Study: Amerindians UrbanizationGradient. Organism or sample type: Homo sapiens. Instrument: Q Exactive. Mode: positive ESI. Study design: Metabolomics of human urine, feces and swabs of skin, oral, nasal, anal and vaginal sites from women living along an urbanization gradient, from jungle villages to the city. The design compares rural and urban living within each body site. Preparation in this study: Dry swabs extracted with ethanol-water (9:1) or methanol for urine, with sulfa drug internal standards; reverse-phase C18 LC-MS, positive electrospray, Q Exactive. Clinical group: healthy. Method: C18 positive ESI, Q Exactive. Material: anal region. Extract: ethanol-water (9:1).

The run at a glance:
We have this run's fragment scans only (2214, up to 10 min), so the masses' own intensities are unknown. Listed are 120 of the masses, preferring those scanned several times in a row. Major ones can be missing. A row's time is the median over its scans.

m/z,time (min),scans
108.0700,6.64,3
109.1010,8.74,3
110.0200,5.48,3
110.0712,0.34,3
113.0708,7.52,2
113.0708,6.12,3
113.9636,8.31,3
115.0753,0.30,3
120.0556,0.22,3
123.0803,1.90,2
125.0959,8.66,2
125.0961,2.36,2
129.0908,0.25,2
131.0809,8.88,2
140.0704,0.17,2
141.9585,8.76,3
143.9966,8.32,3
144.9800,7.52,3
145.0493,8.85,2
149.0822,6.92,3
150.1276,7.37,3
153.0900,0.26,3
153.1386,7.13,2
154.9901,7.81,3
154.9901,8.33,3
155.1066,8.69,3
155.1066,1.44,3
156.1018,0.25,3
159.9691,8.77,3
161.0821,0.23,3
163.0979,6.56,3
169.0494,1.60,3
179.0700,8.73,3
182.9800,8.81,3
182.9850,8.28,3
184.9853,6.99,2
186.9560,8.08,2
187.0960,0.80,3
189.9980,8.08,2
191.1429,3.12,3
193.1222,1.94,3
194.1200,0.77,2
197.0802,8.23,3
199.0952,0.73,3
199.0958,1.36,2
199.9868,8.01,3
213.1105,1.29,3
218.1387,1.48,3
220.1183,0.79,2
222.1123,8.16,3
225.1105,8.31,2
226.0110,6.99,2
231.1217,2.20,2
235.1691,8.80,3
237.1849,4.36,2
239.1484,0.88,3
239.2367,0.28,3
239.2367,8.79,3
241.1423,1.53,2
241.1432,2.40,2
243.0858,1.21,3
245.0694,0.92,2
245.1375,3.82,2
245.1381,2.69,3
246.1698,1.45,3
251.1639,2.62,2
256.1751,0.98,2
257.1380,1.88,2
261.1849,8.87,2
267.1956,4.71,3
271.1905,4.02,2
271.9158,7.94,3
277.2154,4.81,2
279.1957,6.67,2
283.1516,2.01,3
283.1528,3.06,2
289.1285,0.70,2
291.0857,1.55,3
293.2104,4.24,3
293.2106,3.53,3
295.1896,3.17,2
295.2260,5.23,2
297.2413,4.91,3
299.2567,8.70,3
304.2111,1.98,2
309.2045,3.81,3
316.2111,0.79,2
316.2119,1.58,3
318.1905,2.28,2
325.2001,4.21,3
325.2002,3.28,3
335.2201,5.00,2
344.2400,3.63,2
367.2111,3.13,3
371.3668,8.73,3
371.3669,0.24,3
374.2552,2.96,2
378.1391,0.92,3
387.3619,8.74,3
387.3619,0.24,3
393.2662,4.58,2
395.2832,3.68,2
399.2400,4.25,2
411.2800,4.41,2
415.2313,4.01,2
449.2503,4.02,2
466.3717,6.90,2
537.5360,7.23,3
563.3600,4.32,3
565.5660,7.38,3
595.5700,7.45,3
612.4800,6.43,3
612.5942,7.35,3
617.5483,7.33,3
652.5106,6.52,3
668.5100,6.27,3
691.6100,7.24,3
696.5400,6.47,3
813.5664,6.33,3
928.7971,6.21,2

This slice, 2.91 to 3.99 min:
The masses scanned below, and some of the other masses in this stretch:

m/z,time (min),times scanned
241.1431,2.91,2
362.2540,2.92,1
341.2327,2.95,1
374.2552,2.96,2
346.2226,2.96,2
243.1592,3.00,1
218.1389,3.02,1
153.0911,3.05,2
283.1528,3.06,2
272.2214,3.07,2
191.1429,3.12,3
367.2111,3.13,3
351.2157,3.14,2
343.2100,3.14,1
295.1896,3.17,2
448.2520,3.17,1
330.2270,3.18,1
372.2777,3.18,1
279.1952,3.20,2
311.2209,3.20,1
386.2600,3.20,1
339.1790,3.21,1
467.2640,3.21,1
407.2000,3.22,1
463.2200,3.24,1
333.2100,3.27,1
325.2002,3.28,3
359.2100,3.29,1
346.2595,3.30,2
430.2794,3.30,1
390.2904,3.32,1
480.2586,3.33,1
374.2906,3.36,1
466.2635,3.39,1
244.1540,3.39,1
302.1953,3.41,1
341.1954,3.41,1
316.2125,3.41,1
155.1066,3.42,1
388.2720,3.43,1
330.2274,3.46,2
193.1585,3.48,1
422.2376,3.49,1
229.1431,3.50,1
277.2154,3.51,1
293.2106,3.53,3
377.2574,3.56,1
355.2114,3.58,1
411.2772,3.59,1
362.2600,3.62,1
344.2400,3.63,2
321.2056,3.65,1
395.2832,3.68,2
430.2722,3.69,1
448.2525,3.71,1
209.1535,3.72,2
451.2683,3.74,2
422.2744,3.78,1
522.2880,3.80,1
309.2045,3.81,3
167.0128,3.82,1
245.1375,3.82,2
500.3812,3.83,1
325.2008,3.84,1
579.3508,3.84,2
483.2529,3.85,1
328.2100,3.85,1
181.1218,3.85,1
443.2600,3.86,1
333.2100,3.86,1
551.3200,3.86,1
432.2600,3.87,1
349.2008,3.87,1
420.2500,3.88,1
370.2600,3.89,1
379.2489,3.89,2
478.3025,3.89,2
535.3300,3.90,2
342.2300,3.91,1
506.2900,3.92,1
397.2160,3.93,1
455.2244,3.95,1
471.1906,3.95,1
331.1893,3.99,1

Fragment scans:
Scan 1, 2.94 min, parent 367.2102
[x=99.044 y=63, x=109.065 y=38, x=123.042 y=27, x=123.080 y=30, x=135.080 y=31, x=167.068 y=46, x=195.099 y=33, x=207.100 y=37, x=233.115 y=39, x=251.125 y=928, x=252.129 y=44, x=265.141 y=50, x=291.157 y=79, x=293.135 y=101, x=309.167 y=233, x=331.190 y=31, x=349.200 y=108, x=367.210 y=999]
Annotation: Ion C18H32NaO6+, likely [M+Na]+ of C18H32O6; structure open. This ion alone may not settle the call. Estimated probability 0.82.
Assigned peaks: m/z 99.044 C5H7O2+; m/z 109.065 C7H9O+; m/z 167.068 C7H12NaO3+; m/z 233.115 C12H18NaO3+; m/z 251.125 C12H20NaO4+; m/z 265.141 C13H22NaO4+; m/z 291.157 C15H24NaO4+; m/z 293.135 C14H22NaO5+; m/z 309.167 C15H26NaO5+; m/z 349.200 C18H30NaO5+; m/z 367.210 C18H32NaO6+ precursor

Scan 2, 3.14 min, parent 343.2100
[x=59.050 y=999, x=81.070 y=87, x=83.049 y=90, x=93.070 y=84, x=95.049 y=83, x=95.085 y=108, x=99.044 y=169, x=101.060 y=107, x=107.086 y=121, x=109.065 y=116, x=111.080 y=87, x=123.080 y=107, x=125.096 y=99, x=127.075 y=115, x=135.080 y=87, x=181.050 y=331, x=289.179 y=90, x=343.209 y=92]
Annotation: Ion C18H31O6+, likely [M+H]+ of C18H30O6; structure open. Estimated probability 0.81.
Assigned peaks: m/z 59.050 C3H7O+; m/z 81.070 C6H9+; m/z 83.049 C5H7O+; m/z 93.070 C7H9+; m/z 95.049 C6H7O+; m/z 95.085 C7H11+; m/z 99.044 C5H7O2+; m/z 101.060 C5H9O2+; m/z 107.086 C8H11+; m/z 109.065 C7H9O+; m/z 111.080 C7H11O+; m/z 127.075 C7H11O2+; m/z 181.050 C9H9O4+; m/z 289.179 C18H25O3+; m/z 343.209 C18H31O6+ precursor

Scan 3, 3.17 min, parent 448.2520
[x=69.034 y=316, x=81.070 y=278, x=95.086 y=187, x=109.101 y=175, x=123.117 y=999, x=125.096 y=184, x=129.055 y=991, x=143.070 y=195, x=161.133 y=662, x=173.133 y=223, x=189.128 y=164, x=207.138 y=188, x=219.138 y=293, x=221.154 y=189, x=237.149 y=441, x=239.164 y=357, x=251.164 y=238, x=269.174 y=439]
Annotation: Ion C21H38NO9+, likely [M+NH4]+ of C21H34O9; structure open. A better scan would help confirm this. Estimated probability 0.75.
Assigned peaks: m/z 69.034 C4H5O+; m/z 81.070 C6H9+; m/z 95.086 C7H11+; m/z 109.101 C8H13+; m/z 123.117 C9H15+; m/z 129.055 C6H9O3+; m/z 143.070 C7H11O3+; m/z 161.133 C12H17+; m/z 173.133 C13H17+; m/z 189.128 C13H17O+; m/z 207.138 C13H19O2+; m/z 219.138 C14H19O2+; m/z 221.154 C14H21O2+; m/z 237.149 C14H21O3+; m/z 239.164 C14H23O3+; m/z 251.164 C15H23O3+; m/z 269.174 C15H25O4+

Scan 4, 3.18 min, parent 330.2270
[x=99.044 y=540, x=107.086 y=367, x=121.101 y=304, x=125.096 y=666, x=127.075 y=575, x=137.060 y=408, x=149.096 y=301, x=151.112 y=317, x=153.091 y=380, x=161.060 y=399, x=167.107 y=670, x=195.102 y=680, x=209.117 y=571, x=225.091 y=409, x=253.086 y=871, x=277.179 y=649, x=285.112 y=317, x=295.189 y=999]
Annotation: Best ion formula, uncertain: C17H32NO5+. Estimated probability 0.63.
Assigned peaks: m/z 99.044 C5H7O2+; m/z 107.086 C8H11+; m/z 127.075 C7H11O2+; m/z 137.060 C8H9O2+; m/z 151.112 C10H15O+; m/z 153.091 C9H13O2+; m/z 161.060 C10H9O2+; m/z 167.107 C10H15O2+; m/z 277.179 C17H25O3+; m/z 295.189 C17H27O4+

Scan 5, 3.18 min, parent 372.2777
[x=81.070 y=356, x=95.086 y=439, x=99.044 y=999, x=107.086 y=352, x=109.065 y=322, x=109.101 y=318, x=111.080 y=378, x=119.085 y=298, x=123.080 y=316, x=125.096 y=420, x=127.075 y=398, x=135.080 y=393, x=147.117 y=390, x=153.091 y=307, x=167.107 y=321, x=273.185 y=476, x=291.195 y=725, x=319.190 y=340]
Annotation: By mass alone: 147.117 C11H15+, 119.085 C9H11+, 109.101 C8H13+, 107.086 C8H11+, 95.086 C7H11+, 81.070 C6H9+.

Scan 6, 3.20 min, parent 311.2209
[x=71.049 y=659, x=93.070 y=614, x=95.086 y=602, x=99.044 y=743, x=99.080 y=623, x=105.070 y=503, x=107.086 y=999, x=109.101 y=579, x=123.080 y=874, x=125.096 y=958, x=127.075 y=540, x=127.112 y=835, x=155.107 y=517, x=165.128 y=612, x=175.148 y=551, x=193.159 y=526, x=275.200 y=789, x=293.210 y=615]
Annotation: Precursor loses H2O to 293.210, 2 H2O to 275.200. By mass alone: 109.101 C8H13+, 107.086 C8H11+, 105.070 C8H9+, 95.086 C7H11+, 93.070 C7H9+, 71.049 C4H7O+.

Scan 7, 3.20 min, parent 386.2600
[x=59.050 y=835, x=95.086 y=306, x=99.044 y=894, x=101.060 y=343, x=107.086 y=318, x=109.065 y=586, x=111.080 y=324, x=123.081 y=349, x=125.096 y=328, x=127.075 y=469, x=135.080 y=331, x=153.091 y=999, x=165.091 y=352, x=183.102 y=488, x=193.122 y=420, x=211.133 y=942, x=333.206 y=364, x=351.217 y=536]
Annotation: By mass alone: 107.086 C8H11+, 95.086 C7H11+, 59.050 C3H7O+.

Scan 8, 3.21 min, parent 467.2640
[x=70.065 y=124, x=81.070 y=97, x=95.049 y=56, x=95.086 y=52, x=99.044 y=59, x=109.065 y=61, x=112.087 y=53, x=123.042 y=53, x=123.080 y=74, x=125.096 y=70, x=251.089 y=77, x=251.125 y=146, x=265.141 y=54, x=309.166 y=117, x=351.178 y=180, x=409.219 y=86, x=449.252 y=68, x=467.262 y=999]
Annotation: Precursor loses H2O to 449.252. By mass alone: 95.086 C7H11+, 81.070 C6H9+, 70.065 C4H8N+. Often a marker: 70.065 (proline immonium); isomers are possible.

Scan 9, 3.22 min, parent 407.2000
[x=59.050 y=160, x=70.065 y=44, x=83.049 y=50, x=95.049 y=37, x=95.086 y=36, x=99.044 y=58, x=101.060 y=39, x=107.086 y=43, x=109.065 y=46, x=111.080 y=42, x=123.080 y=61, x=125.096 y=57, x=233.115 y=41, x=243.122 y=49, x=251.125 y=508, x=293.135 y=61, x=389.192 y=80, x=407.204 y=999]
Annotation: By mass alone: 107.086 C8H11+, 95.086 C7H11+, 83.049 C5H7O+, 70.065 C4H8N+, 59.050 C3H7O+. Formula candidates: C17H31N2O9+, score 0.18.

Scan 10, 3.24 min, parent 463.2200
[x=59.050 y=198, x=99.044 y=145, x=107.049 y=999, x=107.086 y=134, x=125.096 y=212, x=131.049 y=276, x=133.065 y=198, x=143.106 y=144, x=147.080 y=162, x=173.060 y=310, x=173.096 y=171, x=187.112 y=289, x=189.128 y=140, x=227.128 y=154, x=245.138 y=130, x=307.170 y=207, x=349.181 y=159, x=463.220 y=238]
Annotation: By mass alone: 107.086 C8H11+, 99.044 C5H7O2+, 59.050 C3H7O+.

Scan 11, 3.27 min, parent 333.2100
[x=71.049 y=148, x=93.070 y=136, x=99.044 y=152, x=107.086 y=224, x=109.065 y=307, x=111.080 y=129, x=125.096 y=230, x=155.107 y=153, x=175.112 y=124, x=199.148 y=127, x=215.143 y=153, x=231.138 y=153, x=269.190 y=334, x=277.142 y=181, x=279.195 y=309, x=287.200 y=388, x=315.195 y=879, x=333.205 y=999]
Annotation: By mass alone: 107.086 C8H11+, 93.070 C7H9+, 71.049 C4H7O+.

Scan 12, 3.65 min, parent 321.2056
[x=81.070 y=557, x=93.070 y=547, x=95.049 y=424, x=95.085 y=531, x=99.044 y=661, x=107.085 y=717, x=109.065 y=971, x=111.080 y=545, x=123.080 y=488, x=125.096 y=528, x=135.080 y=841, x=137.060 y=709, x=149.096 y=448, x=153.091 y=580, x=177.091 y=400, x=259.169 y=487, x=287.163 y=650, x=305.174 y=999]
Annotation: Ion C19H29O4+, likely [M+H]+ of C19H28O4; structure open. Estimated probability 0.74.
Assigned peaks: m/z 81.070 C6H9+; m/z 93.070 C7H9+; m/z 95.049 C6H7O+; m/z 95.085 C7H11+; m/z 99.044 C5H7O2+; m/z 107.085 C8H11+; m/z 109.065 C7H9O+; m/z 111.080 C7H11O+; m/z 137.060 C8H9O2+; m/z 153.091 C9H13O2+; m/z 177.091 C11H13O2+; m/z 259.169 C17H23O2+; m/z 287.163 C18H23O3+; m/z 305.174 C18H25O4+

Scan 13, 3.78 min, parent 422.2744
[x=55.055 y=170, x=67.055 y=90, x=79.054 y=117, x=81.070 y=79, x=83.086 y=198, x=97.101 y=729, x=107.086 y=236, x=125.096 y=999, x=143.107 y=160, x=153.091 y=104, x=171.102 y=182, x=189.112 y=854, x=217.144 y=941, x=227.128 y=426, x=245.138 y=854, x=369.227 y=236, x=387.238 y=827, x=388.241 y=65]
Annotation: Best ion formula, uncertain: C20H40NO8+.
Assigned peaks: m/z 55.055 C4H7+; m/z 67.055 C5H7+; m/z 79.054 C6H7+; m/z 81.070 C6H9+; m/z 83.086 C6H11+; m/z 97.101 C7H13+; m/z 107.086 C8H11+; m/z 143.107 C8H15O2+; m/z 153.091 C9H13O2+; m/z 171.102 C9H15O3+; m/z 189.112 C9H17O4+; m/z 217.144 C11H21O4+; m/z 227.128 C12H19O4+; m/z 245.138 C12H21O5+; m/z 369.227 C20H33O6+; m/z 387.238 C20H35O7+

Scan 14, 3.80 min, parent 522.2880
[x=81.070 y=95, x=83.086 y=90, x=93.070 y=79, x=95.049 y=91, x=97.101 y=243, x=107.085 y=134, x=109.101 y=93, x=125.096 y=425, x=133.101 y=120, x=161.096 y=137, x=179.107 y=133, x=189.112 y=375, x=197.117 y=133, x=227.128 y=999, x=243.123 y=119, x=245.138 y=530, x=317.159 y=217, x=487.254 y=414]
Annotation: Best ion formula, uncertain: C24H44NO11+.
Assigned peaks: m/z 81.070 C6H9+; m/z 83.086 C6H11+; m/z 93.070 C7H9+; m/z 95.049 C6H7O+; m/z 97.101 C7H13+; m/z 107.085 C8H11+; m/z 109.101 C8H13+; m/z 161.096 C11H13O+; m/z 179.107 C11H15O2+; m/z 189.112 C9H17O4+; m/z 197.117 C11H17O3+; m/z 227.128 C12H19O4+; m/z 243.123 C12H19O5+; m/z 245.138 C12H21O5+; m/z 317.159 C15H25O7+; m/z 487.254 C24H39O10+

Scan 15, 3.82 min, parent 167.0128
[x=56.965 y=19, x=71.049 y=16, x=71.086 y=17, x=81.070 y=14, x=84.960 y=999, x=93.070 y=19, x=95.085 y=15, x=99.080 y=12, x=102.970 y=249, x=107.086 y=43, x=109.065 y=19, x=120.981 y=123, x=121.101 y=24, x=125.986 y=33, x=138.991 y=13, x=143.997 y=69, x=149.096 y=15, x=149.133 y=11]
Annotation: Reads as inorganic or metal-containing ion. Estimated probability 0.80.

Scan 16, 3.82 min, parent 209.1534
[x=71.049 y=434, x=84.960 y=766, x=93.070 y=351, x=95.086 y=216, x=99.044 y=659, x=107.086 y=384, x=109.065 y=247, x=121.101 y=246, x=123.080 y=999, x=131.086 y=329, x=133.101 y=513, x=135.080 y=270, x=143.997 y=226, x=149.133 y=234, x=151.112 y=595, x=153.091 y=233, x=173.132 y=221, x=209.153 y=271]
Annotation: Ion C13H21O2+, likely [M+H]+ of C13H20O2; structure open. Estimated probability 0.77.
Assigned peaks: m/z 71.049 C4H7O+; m/z 93.070 C7H9+; m/z 95.086 C7H11+; m/z 99.044 C5H7O2+; m/z 107.086 C8H11+; m/z 109.065 C7H9O+; m/z 131.086 C10H11+; m/z 149.133 C11H17+; m/z 151.112 C10H15O+; m/z 153.091 C9H13O2+; m/z 173.132 C13H17+; m/z 209.153 C13H21O2+ precursor
Chance of each structure for C13H20O2 [M+H]+: CC(=O)C=CC12OC1(C)CCCC2(C)C, p=0.11; 3,5,5-trimethyl-4-(3-oxobutyl)cyclohex-2-en-1-one, CC(=O)CCC1C(C)=CC(=O)CC1(C)C, p=0.09; none of these, p=0.80

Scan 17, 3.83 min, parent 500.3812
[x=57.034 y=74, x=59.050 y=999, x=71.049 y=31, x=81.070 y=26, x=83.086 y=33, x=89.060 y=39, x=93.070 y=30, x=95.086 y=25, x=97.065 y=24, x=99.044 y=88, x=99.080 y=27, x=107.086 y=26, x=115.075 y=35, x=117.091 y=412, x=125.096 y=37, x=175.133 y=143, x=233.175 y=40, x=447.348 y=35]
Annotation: [M+NH4]+ of C24H50O9; best candidate, uncertain: PPG (8), CC(O)COC(C)COC(C)COC(C)COC(C)COC(C)COC(C)COC(C)CO. Estimated probability 0.59.
Assigned peaks: m/z 57.034 C3H5O+; m/z 59.050 C3H7O+; m/z 99.044 C5H7O2+; m/z 117.091 C6H13O2+; m/z 175.133 C9H19O3+
Chance of each structure for C24H50O9 [M+NH4]+: PPG (8), CC(O)COC(C)COC(C)COC(C)COC(C)COC(C)COC(C)COC(C)CO, p=0.59; CC(O)COC(C)COC(C)COC(C)COCC(C)OCC(C)OCC(C)OCC(C)O, p=0.08; none of these, p=0.33

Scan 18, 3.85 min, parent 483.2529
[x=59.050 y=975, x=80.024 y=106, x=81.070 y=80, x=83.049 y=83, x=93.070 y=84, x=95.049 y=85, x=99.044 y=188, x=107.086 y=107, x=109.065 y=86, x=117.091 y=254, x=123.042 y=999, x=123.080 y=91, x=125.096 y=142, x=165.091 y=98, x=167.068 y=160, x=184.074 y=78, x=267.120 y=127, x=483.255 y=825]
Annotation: By mass alone: 107.086 C8H11+, 99.044 C5H7O2+, 93.070 C7H9+, 83.049 C5H7O+, 81.070 C6H9+, 80.024 C3H2N3+, 59.050 C3H7O+. Formula candidates: C21H35N6O7+, score 0.09.

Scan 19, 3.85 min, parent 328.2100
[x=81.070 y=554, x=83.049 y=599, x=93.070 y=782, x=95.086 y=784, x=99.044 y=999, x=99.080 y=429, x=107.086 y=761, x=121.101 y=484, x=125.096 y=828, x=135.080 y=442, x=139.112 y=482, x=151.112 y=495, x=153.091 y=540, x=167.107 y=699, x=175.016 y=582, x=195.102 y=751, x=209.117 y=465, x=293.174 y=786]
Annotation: Best ion formula, uncertain: C17H30NO5+. This ion alone may not settle the call. Estimated probability 0.61.
Assigned peaks: m/z 81.070 C6H9+; m/z 83.049 C5H7O+; m/z 93.070 C7H9+; m/z 95.086 C7H11+; m/z 99.044 C5H7O2+; m/z 99.080 C6H11O+; m/z 107.086 C8H11+; m/z 139.112 C9H15O+; m/z 151.112 C10H15O+; m/z 153.091 C9H13O2+; m/z 167.107 C10H15O2+; m/z 195.102 C11H15O3+; m/z 209.117 C12H17O3+; m/z 293.174 C17H25O4+

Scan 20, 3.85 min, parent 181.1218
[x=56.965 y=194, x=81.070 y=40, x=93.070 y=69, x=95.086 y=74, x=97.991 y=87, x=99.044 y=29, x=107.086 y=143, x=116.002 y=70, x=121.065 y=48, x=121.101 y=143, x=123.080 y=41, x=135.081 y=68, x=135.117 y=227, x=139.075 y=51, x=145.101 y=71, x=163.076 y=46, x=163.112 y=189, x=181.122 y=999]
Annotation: [M+H]+ of C11H16O2; best candidate, uncertain: Dihydroactinidiolide, CC1(C)CCCC2(C)OC(=O)C=C12. Estimated probability 0.53.
Assigned peaks: m/z 81.070 C6H9+; m/z 93.070 C7H9+; m/z 95.086 C7H11+; m/z 99.044 C5H7O2+; m/z 107.086 C8H11+; m/z 121.065 C8H9O+; m/z 135.117 C10H15+; m/z 139.075 C8H11O2+; m/z 145.101 C11H13+; m/z 163.112 C11H15O+; m/z 181.122 C11H17O2+ precursor
Chance of each structure for C11H16O2 [M+H]+: Dihydroactinidiolide, CC1(C)CCCC2(C)OC(=O)C=C12, p=0.53; 6,6,8-trimethyl-2-oxabicyclo[3.3.1]non-7-en-3-one, CC1=CC(C)(C)C2CC(=O)OC1C2, p=0.03; 5-(but-3-en-1-yl)-3-propylfuran-2(5H)-one, C=CCCC1C=C(CCC)C(=O)O1, p=0.03; none of these, p=0.41

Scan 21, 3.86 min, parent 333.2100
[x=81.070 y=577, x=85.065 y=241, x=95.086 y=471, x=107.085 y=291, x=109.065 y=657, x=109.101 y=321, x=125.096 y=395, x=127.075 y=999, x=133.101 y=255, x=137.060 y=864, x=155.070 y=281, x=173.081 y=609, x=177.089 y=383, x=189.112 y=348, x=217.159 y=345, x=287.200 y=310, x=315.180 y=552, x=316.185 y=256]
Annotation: By mass alone: 109.101 C8H13+, 107.085 C8H11+, 95.086 C7H11+, 81.070 C6H9+. Formula candidates: C17H33O4S+, score 0.40.

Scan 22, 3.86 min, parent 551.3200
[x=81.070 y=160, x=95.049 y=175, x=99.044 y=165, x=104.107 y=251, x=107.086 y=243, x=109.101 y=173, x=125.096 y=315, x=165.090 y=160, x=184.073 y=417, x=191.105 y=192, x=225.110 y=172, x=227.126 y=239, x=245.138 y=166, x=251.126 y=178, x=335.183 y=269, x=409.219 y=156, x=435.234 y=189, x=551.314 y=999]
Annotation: By mass alone: 109.101 C8H13+, 107.086 C8H11+, 104.107 C5H14NO+, 81.070 C6H9+. Often a marker: 104.107 (choline); isomers are possible.

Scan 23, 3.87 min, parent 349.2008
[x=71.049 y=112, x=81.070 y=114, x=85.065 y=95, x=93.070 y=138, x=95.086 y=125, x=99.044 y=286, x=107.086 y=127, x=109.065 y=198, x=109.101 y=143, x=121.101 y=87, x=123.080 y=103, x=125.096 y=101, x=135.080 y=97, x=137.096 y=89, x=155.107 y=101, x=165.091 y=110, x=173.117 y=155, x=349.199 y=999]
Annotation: Ion formula C20H29O5+; adduct and structure open. A better scan would help confirm this. Estimated probability 0.97.
Assigned peaks: m/z 71.049 C4H7O+; m/z 81.070 C6H9+; m/z 85.065 C5H9O+; m/z 93.070 C7H9+; m/z 95.086 C7H11+; m/z 99.044 C5H7O2+; m/z 107.086 C8H11+; m/z 109.065 C7H9O+; m/z 109.101 C8H13+; m/z 137.096 C9H13O+; m/z 155.107 C9H15O2+; m/z 165.091 C10H13O2+; m/z 173.117 C9H17O3+; m/z 349.199 C20H29O5+ precursor

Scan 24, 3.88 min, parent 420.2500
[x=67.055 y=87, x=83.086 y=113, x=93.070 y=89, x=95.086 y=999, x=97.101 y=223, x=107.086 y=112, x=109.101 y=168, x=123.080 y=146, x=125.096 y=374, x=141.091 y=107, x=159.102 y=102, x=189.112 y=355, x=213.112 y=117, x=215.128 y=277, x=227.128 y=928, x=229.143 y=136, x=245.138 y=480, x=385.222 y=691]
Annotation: By mass alone: 109.101 C8H13+, 107.086 C8H11+, 97.101 C7H13+, 95.086 C7H11+, 93.070 C7H9+, 83.086 C6H11+, 67.055 C5H7+.

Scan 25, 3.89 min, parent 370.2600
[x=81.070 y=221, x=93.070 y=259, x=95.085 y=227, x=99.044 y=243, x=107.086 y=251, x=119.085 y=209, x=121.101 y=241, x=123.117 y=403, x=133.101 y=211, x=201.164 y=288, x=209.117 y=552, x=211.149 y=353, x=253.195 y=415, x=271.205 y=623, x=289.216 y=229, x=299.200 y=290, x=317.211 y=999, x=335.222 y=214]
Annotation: Best ion formula, uncertain: C20H36NO5+. Estimated probability 0.59.
Assigned peaks: m/z 81.070 C6H9+; m/z 93.070 C7H9+; m/z 95.085 C7H11+; m/z 99.044 C5H7O2+; m/z 107.086 C8H11+; m/z 119.085 C9H11+; m/z 123.117 C9H15+; m/z 201.164 C15H21+; m/z 209.117 C12H17O3+; m/z 253.195 C19H25+; m/z 271.205 C19H27O+; m/z 289.216 C19H29O2+; m/z 299.200 C20H27O2+; m/z 317.211 C20H29O3+; m/z 335.222 C20H31O4+

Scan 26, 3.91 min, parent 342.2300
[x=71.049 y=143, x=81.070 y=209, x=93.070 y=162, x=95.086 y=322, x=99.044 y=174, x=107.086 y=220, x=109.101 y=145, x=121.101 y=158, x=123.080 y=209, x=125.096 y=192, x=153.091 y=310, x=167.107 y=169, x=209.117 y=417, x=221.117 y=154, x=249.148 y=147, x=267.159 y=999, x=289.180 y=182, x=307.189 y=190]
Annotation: By mass alone: 109.101 C8H13+, 107.086 C8H11+, 95.086 C7H11+, 93.070 C7H9+, 81.070 C6H9+, 71.049 C4H7O+.

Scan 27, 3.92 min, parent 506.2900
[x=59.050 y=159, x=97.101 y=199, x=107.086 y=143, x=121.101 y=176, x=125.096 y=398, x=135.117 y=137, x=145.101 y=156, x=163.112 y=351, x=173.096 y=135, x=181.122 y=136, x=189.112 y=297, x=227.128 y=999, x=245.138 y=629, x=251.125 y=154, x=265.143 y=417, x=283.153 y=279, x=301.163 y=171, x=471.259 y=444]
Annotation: By mass alone: 145.101 C11H13+, 135.117 C10H15+, 107.086 C8H11+, 97.101 C7H13+, 59.050 C3H7O+. Formula candidates: C28H44NO5S+, score 0.10.

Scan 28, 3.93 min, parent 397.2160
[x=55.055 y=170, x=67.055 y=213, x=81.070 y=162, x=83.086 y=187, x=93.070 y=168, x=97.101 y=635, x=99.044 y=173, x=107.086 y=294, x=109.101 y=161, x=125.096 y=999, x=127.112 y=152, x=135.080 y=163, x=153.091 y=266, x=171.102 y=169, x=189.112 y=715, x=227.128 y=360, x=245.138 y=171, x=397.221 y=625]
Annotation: By mass alone: 109.101 C8H13+, 107.086 C8H11+, 97.101 C7H13+, 93.070 C7H9+, 83.086 C6H11+, 81.070 C6H9+, 67.055 C5H7+, 55.055 C4H7+. Formula candidates: C20H33N2O4S+, score 0.08.

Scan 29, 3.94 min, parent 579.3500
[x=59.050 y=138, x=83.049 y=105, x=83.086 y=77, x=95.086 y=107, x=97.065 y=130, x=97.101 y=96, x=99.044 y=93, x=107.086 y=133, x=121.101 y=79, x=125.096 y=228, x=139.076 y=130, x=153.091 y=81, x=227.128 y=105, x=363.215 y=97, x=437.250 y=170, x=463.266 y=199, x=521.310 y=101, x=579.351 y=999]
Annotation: By mass alone: 107.086 C8H11+, 99.044 C5H7O2+, 97.101 C7H13+, 97.065 C6H9O+, 95.086 C7H11+, 83.086 C6H11+, 83.049 C5H7O+, 59.050 C3H7O+.

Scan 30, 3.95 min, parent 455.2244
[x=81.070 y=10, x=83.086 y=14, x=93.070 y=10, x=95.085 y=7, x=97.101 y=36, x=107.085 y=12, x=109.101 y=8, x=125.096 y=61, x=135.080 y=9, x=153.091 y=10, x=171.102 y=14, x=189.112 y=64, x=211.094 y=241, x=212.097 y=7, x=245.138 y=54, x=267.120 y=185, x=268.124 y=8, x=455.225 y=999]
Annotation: Best ion formula, uncertain: C21H36NaO9+.
Assigned peaks: m/z 81.070 C6H9+; m/z 83.086 C6H11+; m/z 93.070 C7H9+; m/z 97.101 C7H13+; m/z 107.085 C8H11+; m/z 153.091 C9H13O2+; m/z 171.102 C9H15O3+; m/z 189.112 C9H17O4+; m/z 211.094 C9H16NaO4+; m/z 245.138 C12H21O5+; m/z 267.120 C12H20NaO5+; m/z 455.225 C21H36NaO9+ precursor

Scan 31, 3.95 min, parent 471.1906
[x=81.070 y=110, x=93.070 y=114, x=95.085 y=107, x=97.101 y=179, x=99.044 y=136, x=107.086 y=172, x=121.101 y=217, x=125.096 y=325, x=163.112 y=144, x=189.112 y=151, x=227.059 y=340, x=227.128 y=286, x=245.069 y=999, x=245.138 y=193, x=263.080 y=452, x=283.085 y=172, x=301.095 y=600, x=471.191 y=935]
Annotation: By mass alone: 163.112 C11H15O+, 107.086 C8H11+, 97.101 C7H13+, 95.085 C7H11+, 93.070 C7H9+, 81.070 C6H9+. Formula candidates: C28H27N2O5+, score 0.14.

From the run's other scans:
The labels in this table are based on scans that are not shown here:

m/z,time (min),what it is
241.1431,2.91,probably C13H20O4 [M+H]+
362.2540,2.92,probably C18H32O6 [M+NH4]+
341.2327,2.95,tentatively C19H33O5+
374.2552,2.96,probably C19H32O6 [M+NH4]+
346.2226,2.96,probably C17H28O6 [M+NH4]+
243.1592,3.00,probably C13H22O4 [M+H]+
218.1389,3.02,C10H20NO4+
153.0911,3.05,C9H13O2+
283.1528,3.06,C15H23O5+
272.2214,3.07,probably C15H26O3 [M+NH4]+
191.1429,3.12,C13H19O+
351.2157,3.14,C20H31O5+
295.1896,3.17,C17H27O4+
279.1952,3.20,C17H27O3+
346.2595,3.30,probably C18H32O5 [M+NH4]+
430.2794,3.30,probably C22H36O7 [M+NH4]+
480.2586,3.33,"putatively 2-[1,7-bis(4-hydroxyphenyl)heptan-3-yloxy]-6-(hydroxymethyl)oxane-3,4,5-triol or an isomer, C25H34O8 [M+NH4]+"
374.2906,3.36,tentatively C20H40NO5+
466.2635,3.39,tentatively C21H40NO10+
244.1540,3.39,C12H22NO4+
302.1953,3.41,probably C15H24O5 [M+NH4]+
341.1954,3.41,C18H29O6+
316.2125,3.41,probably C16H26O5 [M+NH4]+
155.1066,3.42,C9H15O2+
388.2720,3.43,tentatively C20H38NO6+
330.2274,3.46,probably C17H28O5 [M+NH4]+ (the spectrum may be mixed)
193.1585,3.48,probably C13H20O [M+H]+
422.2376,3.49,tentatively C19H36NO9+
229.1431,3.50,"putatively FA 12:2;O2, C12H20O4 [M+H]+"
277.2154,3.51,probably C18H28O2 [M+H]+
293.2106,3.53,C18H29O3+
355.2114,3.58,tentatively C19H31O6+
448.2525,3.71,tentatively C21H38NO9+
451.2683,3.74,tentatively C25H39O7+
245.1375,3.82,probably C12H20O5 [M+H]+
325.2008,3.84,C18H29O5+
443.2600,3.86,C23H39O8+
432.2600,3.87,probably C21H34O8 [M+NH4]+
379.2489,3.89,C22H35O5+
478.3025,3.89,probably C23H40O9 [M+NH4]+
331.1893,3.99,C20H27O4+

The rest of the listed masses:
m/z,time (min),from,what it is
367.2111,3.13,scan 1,probably C18H32O6 [M+Na]+
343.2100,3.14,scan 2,probably C18H30O6 [M+H]+
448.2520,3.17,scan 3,probably C21H34O9 [M+NH4]+
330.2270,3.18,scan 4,tentatively C17H32NO5+
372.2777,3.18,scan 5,no label
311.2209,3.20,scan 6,no label
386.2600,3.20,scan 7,no label
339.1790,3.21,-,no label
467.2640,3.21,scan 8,no label
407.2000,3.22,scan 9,no label
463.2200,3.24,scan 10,no label
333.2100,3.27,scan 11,no label
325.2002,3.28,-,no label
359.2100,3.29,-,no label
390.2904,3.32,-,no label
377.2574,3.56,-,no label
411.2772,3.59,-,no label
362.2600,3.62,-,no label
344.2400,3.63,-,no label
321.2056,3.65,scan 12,probably C19H28O4 [M+H]+
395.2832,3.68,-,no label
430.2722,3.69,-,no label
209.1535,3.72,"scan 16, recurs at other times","probably C13H20O2 [M+H]+ (perhaps background, or a peak's tail)"
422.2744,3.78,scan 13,tentatively C20H40NO8+
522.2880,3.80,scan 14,tentatively C24H44NO11+
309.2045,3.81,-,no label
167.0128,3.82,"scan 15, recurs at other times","probably an inorganic or metal-containing ion (perhaps background, or a peak's tail)"
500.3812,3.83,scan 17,"tentatively PPG (8), C24H50O9 [M+NH4]+, usually a lab contaminant"
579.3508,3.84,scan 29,no label
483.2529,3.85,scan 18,no label
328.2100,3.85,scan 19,tentatively C17H30NO5+
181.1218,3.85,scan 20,"tentatively Dihydroactinidiolide, C11H16O2 [M+H]+"
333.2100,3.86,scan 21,no label
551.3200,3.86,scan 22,no label
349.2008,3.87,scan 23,probably C20H29O5+
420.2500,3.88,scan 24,no label
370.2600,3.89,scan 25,tentatively C20H36NO5+
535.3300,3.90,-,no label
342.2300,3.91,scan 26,no label
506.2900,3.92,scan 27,no label
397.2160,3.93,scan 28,no label
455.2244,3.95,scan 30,tentatively C21H36NaO9+
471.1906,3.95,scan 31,no label